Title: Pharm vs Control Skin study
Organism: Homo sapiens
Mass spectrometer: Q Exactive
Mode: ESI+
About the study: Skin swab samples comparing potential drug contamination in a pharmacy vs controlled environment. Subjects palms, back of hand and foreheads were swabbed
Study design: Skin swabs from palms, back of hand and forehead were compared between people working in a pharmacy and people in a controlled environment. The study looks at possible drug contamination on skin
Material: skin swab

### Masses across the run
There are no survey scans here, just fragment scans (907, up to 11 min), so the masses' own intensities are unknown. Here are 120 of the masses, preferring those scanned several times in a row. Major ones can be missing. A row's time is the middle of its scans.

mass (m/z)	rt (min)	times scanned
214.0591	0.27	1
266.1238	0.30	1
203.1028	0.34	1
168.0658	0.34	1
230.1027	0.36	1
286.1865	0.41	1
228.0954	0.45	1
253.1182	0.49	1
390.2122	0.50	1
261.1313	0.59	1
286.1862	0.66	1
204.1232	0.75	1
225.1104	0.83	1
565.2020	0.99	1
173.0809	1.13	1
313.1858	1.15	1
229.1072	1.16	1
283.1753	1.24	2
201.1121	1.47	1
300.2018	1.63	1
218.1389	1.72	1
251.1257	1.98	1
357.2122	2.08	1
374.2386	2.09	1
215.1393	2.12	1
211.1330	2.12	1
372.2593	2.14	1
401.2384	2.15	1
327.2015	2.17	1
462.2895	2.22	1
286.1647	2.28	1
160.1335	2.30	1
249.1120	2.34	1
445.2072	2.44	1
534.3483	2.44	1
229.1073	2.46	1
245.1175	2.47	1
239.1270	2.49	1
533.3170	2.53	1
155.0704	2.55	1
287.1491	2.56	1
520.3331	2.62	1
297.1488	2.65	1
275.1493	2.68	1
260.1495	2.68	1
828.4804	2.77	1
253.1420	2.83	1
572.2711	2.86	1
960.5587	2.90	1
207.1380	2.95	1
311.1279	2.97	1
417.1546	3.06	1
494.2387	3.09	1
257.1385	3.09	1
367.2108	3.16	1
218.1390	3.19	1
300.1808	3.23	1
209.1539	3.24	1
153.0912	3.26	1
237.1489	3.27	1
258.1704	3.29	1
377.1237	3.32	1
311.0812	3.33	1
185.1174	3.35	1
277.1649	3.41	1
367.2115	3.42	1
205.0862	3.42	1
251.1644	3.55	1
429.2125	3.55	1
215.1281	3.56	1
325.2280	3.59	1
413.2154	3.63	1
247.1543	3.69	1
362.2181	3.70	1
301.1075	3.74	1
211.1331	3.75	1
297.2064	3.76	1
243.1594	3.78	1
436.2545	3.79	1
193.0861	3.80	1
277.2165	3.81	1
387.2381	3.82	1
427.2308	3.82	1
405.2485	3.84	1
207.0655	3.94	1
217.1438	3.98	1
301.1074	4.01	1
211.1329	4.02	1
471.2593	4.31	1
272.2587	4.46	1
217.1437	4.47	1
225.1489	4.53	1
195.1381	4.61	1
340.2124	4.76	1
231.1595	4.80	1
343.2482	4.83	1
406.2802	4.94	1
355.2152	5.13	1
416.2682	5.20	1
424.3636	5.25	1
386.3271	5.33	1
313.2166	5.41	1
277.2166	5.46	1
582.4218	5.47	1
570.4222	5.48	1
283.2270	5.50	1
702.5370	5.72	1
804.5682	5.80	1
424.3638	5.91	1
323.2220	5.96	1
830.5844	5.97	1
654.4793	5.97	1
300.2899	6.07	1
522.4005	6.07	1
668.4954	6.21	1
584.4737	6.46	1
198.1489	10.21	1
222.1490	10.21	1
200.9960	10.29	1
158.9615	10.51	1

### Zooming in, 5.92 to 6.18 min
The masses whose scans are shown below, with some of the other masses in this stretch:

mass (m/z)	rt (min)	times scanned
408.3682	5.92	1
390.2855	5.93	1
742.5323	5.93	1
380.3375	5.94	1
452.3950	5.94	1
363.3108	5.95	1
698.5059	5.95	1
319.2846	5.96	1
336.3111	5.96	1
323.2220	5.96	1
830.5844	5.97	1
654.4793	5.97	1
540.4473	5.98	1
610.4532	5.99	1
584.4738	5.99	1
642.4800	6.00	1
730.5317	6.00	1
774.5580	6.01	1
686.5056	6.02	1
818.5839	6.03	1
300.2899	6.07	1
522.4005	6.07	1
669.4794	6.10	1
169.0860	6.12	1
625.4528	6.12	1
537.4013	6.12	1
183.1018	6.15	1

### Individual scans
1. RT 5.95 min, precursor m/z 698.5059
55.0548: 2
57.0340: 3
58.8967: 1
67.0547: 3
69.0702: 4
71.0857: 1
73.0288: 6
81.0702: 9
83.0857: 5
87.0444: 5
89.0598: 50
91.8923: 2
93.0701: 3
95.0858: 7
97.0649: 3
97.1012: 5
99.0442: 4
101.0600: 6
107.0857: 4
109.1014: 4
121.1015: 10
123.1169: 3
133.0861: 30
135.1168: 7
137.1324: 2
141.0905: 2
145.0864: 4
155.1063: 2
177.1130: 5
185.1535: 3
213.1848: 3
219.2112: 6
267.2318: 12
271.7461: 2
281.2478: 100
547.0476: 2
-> Tentative composition C35H72NO12+. Another ion of the same compound would help confirm this.
Annotated peaks: 281.2478 C18H33O2+; 267.2318 C17H31O2+; 219.2112 C16H27+; 177.1130 C8H17O4+; 145.0864 C7H13O3+; 135.1168 C10H15+; 133.0861 C6H13O3+; 121.1015 C9H13+; 109.1014 C8H13+; 101.0600 C5H9O2+; 99.0442 C5H7O2+; 97.1012 C7H13+; 95.0858 C7H11+; 89.0598 C4H9O2+; 87.0444 C4H7O2+; 83.0857 C6H11+; 81.0702 C6H9+; 73.0288 C3H5O2+

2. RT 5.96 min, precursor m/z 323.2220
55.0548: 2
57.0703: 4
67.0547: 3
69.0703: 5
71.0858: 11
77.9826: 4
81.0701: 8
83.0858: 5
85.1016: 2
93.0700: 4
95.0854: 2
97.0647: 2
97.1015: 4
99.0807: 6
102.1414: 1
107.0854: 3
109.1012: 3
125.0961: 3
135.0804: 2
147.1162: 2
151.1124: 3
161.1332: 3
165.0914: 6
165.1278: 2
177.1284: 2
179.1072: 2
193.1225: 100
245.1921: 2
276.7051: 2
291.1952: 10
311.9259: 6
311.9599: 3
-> Likely formula C19H30O4 ([M+H]+, ion C19H31O4+).
Annotated peaks: 291.1952 C18H27O3+ loss of CH4O; 193.1225 C12H17O2+ loss of C7H14O2; 165.0914 C10H13O2+ loss of C9H18O2; 99.0807 C6H11O+; 83.0858 C6H11+; 81.0701 C6H9+; 71.0858 C5H11+; 69.0703 C5H9+

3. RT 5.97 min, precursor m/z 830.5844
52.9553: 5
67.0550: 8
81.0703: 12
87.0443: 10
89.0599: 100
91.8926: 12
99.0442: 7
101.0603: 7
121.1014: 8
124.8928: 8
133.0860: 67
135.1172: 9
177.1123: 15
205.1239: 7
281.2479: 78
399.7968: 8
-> Fragments with one fitting formula: 135.1172 C10H15+, 133.0860 C6H13O3+, 121.1014 C9H13+, 101.0603 C5H9O2+, 99.0442 C5H7O2+, 89.0599 C4H9O2+, 87.0443 C4H7O2+, 81.0703 C6H9+. Commonly read as 133.0860 (polyethylene glycol unit), 89.0599 (polyethylene glycol unit), though other structures fit. No formula scored well. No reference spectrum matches.

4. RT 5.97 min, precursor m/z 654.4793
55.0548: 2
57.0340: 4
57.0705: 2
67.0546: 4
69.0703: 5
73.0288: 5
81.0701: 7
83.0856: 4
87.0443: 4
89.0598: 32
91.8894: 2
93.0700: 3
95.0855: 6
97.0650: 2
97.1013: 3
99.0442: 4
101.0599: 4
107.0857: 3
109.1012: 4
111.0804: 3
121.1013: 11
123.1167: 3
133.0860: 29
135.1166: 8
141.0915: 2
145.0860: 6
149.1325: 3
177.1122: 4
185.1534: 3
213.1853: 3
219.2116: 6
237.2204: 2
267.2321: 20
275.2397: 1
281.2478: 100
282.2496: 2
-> Tentative composition C33H68NO11+. Another ion of the same compound would help confirm this.
Annotated peaks: 281.2478 C18H33O2+; 267.2321 C17H31O2+; 219.2116 C16H27+; 145.0860 C7H13O3+; 135.1166 C10H15+; 133.0860 C6H13O3+; 121.1013 C9H13+; 101.0599 C5H9O2+; 99.0442 C5H7O2+; 95.0855 C7H11+; 89.0598 C4H9O2+; 81.0701 C6H9+; 73.0288 C3H5O2+; 69.0703 C5H9+; 67.0546 C5H7+

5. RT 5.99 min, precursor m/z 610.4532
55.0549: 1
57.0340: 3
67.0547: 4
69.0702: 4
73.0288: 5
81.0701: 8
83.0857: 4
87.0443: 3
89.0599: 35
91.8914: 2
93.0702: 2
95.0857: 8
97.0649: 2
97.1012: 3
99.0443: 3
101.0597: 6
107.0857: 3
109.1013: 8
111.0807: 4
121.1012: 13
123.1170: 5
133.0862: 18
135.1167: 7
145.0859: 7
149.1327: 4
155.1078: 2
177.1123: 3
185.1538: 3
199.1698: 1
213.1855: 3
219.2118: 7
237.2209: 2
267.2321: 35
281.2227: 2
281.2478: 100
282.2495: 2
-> Tentative composition C31H64NO10+. Another ion of the same compound would help confirm this.
Annotated peaks: 281.2478 C18H33O2+; 267.2321 C17H31O2+; 219.2118 C16H27+; 149.1327 C11H17+; 145.0859 C7H13O3+; 135.1167 C10H15+; 133.0862 C6H13O3+; 123.1170 C9H15+; 121.1012 C9H13+; 109.1013 C8H13+; 101.0597 C5H9O2+; 95.0857 C7H11+; 89.0599 C4H9O2+; 83.0857 C6H11+; 81.0701 C6H9+; 73.0288 C3H5O2+; 67.0547 C5H7+

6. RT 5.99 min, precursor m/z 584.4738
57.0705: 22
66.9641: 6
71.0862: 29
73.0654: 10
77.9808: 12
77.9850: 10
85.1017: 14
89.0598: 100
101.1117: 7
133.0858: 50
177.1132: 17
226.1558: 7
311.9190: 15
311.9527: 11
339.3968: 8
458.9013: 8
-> [M+NH4]+ of C30H62O9; a weak lead is CCCCCCCCCCCCCCOCCOCCOCCOCCOCCOCCOCCOCCO or something close to it. Likely class: Organooxygen compounds.
Annotated peaks: 177.1132 C8H17O4+; 133.0858 C6H13O3+; 89.0598 C4H9O2+; 85.1017 C6H13+; 73.0654 C4H9O+; 71.0862 C5H11+; 57.0705 C4H9+

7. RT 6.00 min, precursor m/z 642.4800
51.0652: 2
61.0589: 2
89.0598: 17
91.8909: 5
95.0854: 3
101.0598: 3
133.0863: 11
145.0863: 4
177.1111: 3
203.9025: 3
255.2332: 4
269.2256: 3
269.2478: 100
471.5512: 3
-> [M+NH4]+ of C32H64O11; a weak lead is CCCCCCCCCCCCCC(=O)OCCOCCOCCOCCOCCOCCOCCOCCOCCO or something close to it. A better scan would help confirm this.
Annotated peaks: 269.2478 C17H33O2+; 145.0863 C7H13O3+; 133.0863 C6H13O3+; 89.0598 C4H9O2+

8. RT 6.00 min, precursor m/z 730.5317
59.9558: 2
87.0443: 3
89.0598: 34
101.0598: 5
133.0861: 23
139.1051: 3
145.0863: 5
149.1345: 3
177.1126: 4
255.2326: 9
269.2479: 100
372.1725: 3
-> [M+NH4]+ of C36H72O13; a weak lead is CCCCCCCCCCCCCC(=O)OCCOCCOCCOCCOCCOCCOCCOCCOCCOCCOCCO or something close to it. A better scan would help confirm this.
Annotated peaks: 269.2479 C17H33O2+; 255.2326 C16H31O2+; 177.1126 C8H17O4+; 145.0863 C7H13O3+; 133.0861 C6H13O3+; 101.0598 C5H9O2+; 89.0598 C4H9O2+

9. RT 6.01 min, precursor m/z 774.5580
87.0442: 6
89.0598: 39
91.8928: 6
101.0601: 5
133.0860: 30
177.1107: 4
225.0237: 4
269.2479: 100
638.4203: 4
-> [M+NH4]+ of C38H76O14; a weak lead is CCCCCCCCCCCCCC(=O)OCCOCCOCCOCCOCCOCCOCCOCCOCCOCCOCCOCCO or something close to it. A better scan would help confirm this.
Annotated peaks: 269.2479 C17H33O2+; 133.0860 C6H13O3+; 101.0601 C5H9O2+; 89.0598 C4H9O2+; 87.0442 C4H7O2+

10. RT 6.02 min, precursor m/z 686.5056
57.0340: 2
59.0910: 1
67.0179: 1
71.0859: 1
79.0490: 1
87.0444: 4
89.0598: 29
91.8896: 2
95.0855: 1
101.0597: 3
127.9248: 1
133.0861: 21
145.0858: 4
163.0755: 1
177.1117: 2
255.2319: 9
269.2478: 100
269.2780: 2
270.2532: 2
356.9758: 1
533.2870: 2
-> [M+NH4]+ of C34H68O12; a weak lead is CCCCCCCCCCCCCC(=O)OCCOCCOCCOCCOCCOCCOCCOCCOCCOCCO or something close to it. A better scan would help confirm this.
Annotated peaks: 269.2478 C17H33O2+; 255.2319 C16H31O2+; 145.0858 C7H13O3+; 133.0861 C6H13O3+; 89.0598 C4H9O2+

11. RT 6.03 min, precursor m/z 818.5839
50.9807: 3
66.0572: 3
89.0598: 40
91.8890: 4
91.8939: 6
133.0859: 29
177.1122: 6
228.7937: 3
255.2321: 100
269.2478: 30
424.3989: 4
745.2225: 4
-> [M+NH4]+ of C40H80O15; probably CCCCCCCCCCCCCC(=O)OCCOCCOCCOCCOCCOCCOCCOCCOCCOCCOCCOCCOCCO or a near isomer. Likely class: Fatty Acyls.
Annotated peaks: 269.2478 C17H33O2+; 255.2321 C16H31O2+; 177.1122 C8H17O4+; 133.0859 C6H13O3+; 89.0598 C4H9O2+

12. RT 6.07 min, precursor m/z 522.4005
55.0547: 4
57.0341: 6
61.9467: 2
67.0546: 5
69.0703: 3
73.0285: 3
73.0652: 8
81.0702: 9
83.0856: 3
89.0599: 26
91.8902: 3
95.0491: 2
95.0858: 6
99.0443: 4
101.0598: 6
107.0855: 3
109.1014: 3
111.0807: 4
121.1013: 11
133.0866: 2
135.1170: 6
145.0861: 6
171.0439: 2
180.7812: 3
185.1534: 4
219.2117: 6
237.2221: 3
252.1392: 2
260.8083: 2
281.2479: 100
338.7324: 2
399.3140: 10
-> Formula candidates: C27H56NO8+ 0.67. The first would be C27H52O8 as [M+NH4]+. If C27H56NO8+: fragments: 281.2479 C18H33O2+, 219.2117 C16H27+, 185.1534 C11H21O2+, 145.0861 C7H13O3+, 135.1170 C10H15+, 121.1013 C9H13+, 111.0807 C7H11O+, 101.0598 C5H9O2+, 99.0443 C5H7O2+, 95.0858 C7H11+, 81.0702 C6H9+, 73.0652 C4H9O+, 67.0546 C5H7+, 57.0341 C3H5O+. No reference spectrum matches.

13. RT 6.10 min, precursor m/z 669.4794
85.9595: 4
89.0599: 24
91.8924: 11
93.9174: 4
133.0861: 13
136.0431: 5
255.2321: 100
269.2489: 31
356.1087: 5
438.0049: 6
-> Appears at about the same time as scan 10, and the two masses fit one molecule, C34H68O12, as [M+NH4]+ there and [M+H]+ here. That would make the ion C34H69O12+.
Annotated peaks: 255.2321 C16H31O2+; 133.0861 C6H13O3+; 89.0599 C4H9O2+
Possible structures for C34H68O12 [M+H]+ (probability): CCCCCCCCCCCCCC(=O)OCCOCCOCCOCCOCCOCCOCCOCCOCCOCCO 0.27; something else 0.73

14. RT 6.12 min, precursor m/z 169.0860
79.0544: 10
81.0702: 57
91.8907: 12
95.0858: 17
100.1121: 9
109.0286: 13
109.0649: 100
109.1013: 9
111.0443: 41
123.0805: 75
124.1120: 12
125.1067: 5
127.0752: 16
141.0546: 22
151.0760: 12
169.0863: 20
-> Likely formula C9H12O3 ([M+H]+, ion C9H13O3+).
Annotated peaks: 169.0863 C9H13O3+ (precursor); 151.0760 C9H11O2+ loss of H2O; 141.0546 C7H9O3+ loss of C2H4; 127.0752 C7H11O2+ loss of C2H2O; 123.0805 C8H11O+ loss of CH2O2; 111.0443 C6H7O2+ loss of C3H6O; 109.0649 C7H9O+ loss of C2H4O2; 109.0286 C6H5O2+ loss of C3H8O; 95.0858 C7H11+ loss of C2H2O3; 81.0702 C6H9+ loss of C3H4O3; 79.0544 C6H7+ loss of C3H6O3
Possible structures for C9H12O3 [M+H]+ (probability): 3-methyl-2-(3-oxobutyl)-2H-furan-5-one, CC(=O)CCC1OC(=O)C=C1C 0.24; CC(=O)CCC1=C(C)COC1=O (in silico) 0.08; 3,5-dimethyl-5-(2-oxopropyl)furan-2-one, CC(=O)CC1(C)C=C(C)C(=O)O1 0.05; 2-(3-oxobutyl)cyclopentane-1,3-dione, CC(=O)CCC1C(=O)CCC1=O 0.03; something else 0.60

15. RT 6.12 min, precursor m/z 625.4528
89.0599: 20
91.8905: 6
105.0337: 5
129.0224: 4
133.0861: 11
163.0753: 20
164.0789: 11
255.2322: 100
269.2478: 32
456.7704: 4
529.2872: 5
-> Tentative composition C32H65O11+.
Annotated peaks: 269.2478 C17H33O2+; 255.2322 C16H31O2+; 163.0753 C10H11O2+; 133.0861 C6H13O3+; 105.0337 C7H5O+; 89.0599 C4H9O2+
Possible structures for C32H64O11 [M+H]+ (probability): CCCCCCCCCCCCCC(=O)OCCOCCOCCOCCOCCOCCOCCOCCOCCO 0.27; something else 0.73

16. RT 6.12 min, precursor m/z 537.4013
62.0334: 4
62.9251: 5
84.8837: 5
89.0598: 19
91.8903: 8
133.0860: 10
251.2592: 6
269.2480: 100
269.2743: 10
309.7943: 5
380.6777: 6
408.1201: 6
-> Fragments with one fitting formula: 133.0860 C6H13O3+, 89.0598 C4H9O2+. Commonly read as 89.0598 (polyethylene glycol unit), though other structures fit. No formula scored well. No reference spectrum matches.

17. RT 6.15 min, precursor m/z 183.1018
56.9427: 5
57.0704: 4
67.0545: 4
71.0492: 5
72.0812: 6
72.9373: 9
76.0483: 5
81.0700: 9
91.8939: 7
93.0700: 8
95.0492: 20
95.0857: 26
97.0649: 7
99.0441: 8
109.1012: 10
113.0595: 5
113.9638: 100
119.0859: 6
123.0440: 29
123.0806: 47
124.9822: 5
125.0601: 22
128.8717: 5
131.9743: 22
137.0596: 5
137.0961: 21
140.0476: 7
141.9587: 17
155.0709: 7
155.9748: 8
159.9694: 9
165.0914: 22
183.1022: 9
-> Likely formula C10H14O3 ([M+H]+, ion C10H15O3+).
Annotated peaks: 183.1022 C10H15O3+ (precursor); 165.0914 C10H13O2+ loss of H2O; 155.0709 C8H11O3+ loss of C2H4; 137.0961 C9H13O+ loss of CH2O2; 137.0596 C8H9O2+ loss of C2H6O; 125.0601 C7H9O2+ loss of C3H6O; 123.0806 C8H11O+ loss of C2H4O2; 123.0440 C7H7O2+ loss of C3H8O; 119.0859 C9H11+ loss of CH2O2 + H2O; 113.0595 C6H9O2+ loss of C4H6O; 109.1012 C8H13+ loss of C2H2O3; 99.0441 C5H7O2+ loss of C5H8O; 97.0649 C6H9O+ loss of C4H6O2; 95.0857 C7H11+ loss of C3H4O3; 95.0492 C6H7O+ loss of C4H8O2; 93.0700 C7H9+ loss of C3H6O3; 81.0700 C6H9+ loss of C4H6O3; 71.0492 C4H7O+ loss of C6H8O2; 67.0545 C5H7+ loss of C5H8O3; 57.0704 C4H9+ loss of C6H6O3

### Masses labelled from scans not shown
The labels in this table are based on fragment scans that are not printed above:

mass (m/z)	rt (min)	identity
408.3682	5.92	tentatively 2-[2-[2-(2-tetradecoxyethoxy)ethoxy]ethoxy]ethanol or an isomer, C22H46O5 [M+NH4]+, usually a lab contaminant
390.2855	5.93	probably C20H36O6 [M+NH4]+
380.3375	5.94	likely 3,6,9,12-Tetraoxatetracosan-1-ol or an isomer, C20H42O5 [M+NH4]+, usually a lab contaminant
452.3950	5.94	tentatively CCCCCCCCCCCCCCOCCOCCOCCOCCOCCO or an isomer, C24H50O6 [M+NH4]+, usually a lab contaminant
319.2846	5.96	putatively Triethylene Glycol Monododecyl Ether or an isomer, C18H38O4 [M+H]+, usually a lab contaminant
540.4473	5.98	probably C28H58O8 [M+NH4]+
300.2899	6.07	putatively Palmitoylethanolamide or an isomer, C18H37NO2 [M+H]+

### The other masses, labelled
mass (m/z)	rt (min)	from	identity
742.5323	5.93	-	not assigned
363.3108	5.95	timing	probably [M+H]+ of the molecule that gives 380.3375 (likely 3,6,9,12-Tetraoxatetracosan-1-ol or an isomer), usually a lab contaminant
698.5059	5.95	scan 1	tentatively C35H72NO12+
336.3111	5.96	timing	probably [M+NH4]+ of the molecule that gives 319.2846 (putatively Triethylene Glycol Monododecyl Ether or an isomer), usually a lab contaminant
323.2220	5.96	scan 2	probably C19H30O4 [M+H]+
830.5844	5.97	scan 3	not assigned
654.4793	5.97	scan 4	tentatively C33H68NO11+
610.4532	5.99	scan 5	tentatively C31H64NO10+
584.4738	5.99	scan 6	tentatively CCCCCCCCCCCCCCOCCOCCOCCOCCOCCOCCOCCOCCO or an isomer, C30H62O9 [M+NH4]+, usually a lab contaminant
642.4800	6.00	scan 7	tentatively CCCCCCCCCCCCCC(=O)OCCOCCOCCOCCOCCOCCOCCOCCOCCO or an isomer, C32H64O11 [M+NH4]+, usually a lab contaminant
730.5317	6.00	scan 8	tentatively CCCCCCCCCCCCCC(=O)OCCOCCOCCOCCOCCOCCOCCOCCOCCOCCOCCO or an isomer, C36H72O13 [M+NH4]+, usually a lab contaminant
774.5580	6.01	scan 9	tentatively CCCCCCCCCCCCCC(=O)OCCOCCOCCOCCOCCOCCOCCOCCOCCOCCOCCOCCO or an isomer, C38H76O14 [M+NH4]+, usually a lab contaminant
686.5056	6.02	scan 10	tentatively CCCCCCCCCCCCCC(=O)OCCOCCOCCOCCOCCOCCOCCOCCOCCOCCO or an isomer, C34H68O12 [M+NH4]+, usually a lab contaminant
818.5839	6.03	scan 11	likely CCCCCCCCCCCCCC(=O)OCCOCCOCCOCCOCCOCCOCCOCCOCCOCCOCCOCCOCCO or an isomer, C40H80O15 [M+NH4]+, usually a lab contaminant
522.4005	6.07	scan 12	not assigned
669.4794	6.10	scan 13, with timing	probably [M+H]+ of the molecule that gives 686.5056 (C34H68O12), usually a lab contaminant
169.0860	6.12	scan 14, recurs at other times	probably C9H12O3 [M+H]+ (perhaps background, or a peak's tail)
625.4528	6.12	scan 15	tentatively C32H65O11+
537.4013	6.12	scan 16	not assigned
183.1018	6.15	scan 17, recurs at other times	probably C10H14O3 [M+H]+ (perhaps background, or a peak's tail)

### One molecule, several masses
- At 5.94 min, 2 masses probably come from one molecule, likely 3,6,9,12-Tetraoxatetracosan-1-ol or an isomer (C20H42O5), usually a lab contaminant: 380.3375 [M+NH4]+ and 363.3108 [M+H]+.
- At 5.96 min, 2 masses probably come from one molecule, putatively Triethylene Glycol Monododecyl Ether or an isomer (C18H38O4), usually a lab contaminant: 319.2846 [M+H]+ and 336.3111 [M+NH4]+.
- At 6.02 min, 2 masses probably come from one molecule, tentatively CCCCCCCCCCCCCC(=O)OCCOCCOCCOCCOCCOCCOCCOCCOCCOCCO or an isomer (C34H68O12), usually a lab contaminant: 686.5056 [M+NH4]+ and 669.4794 [M+H]+.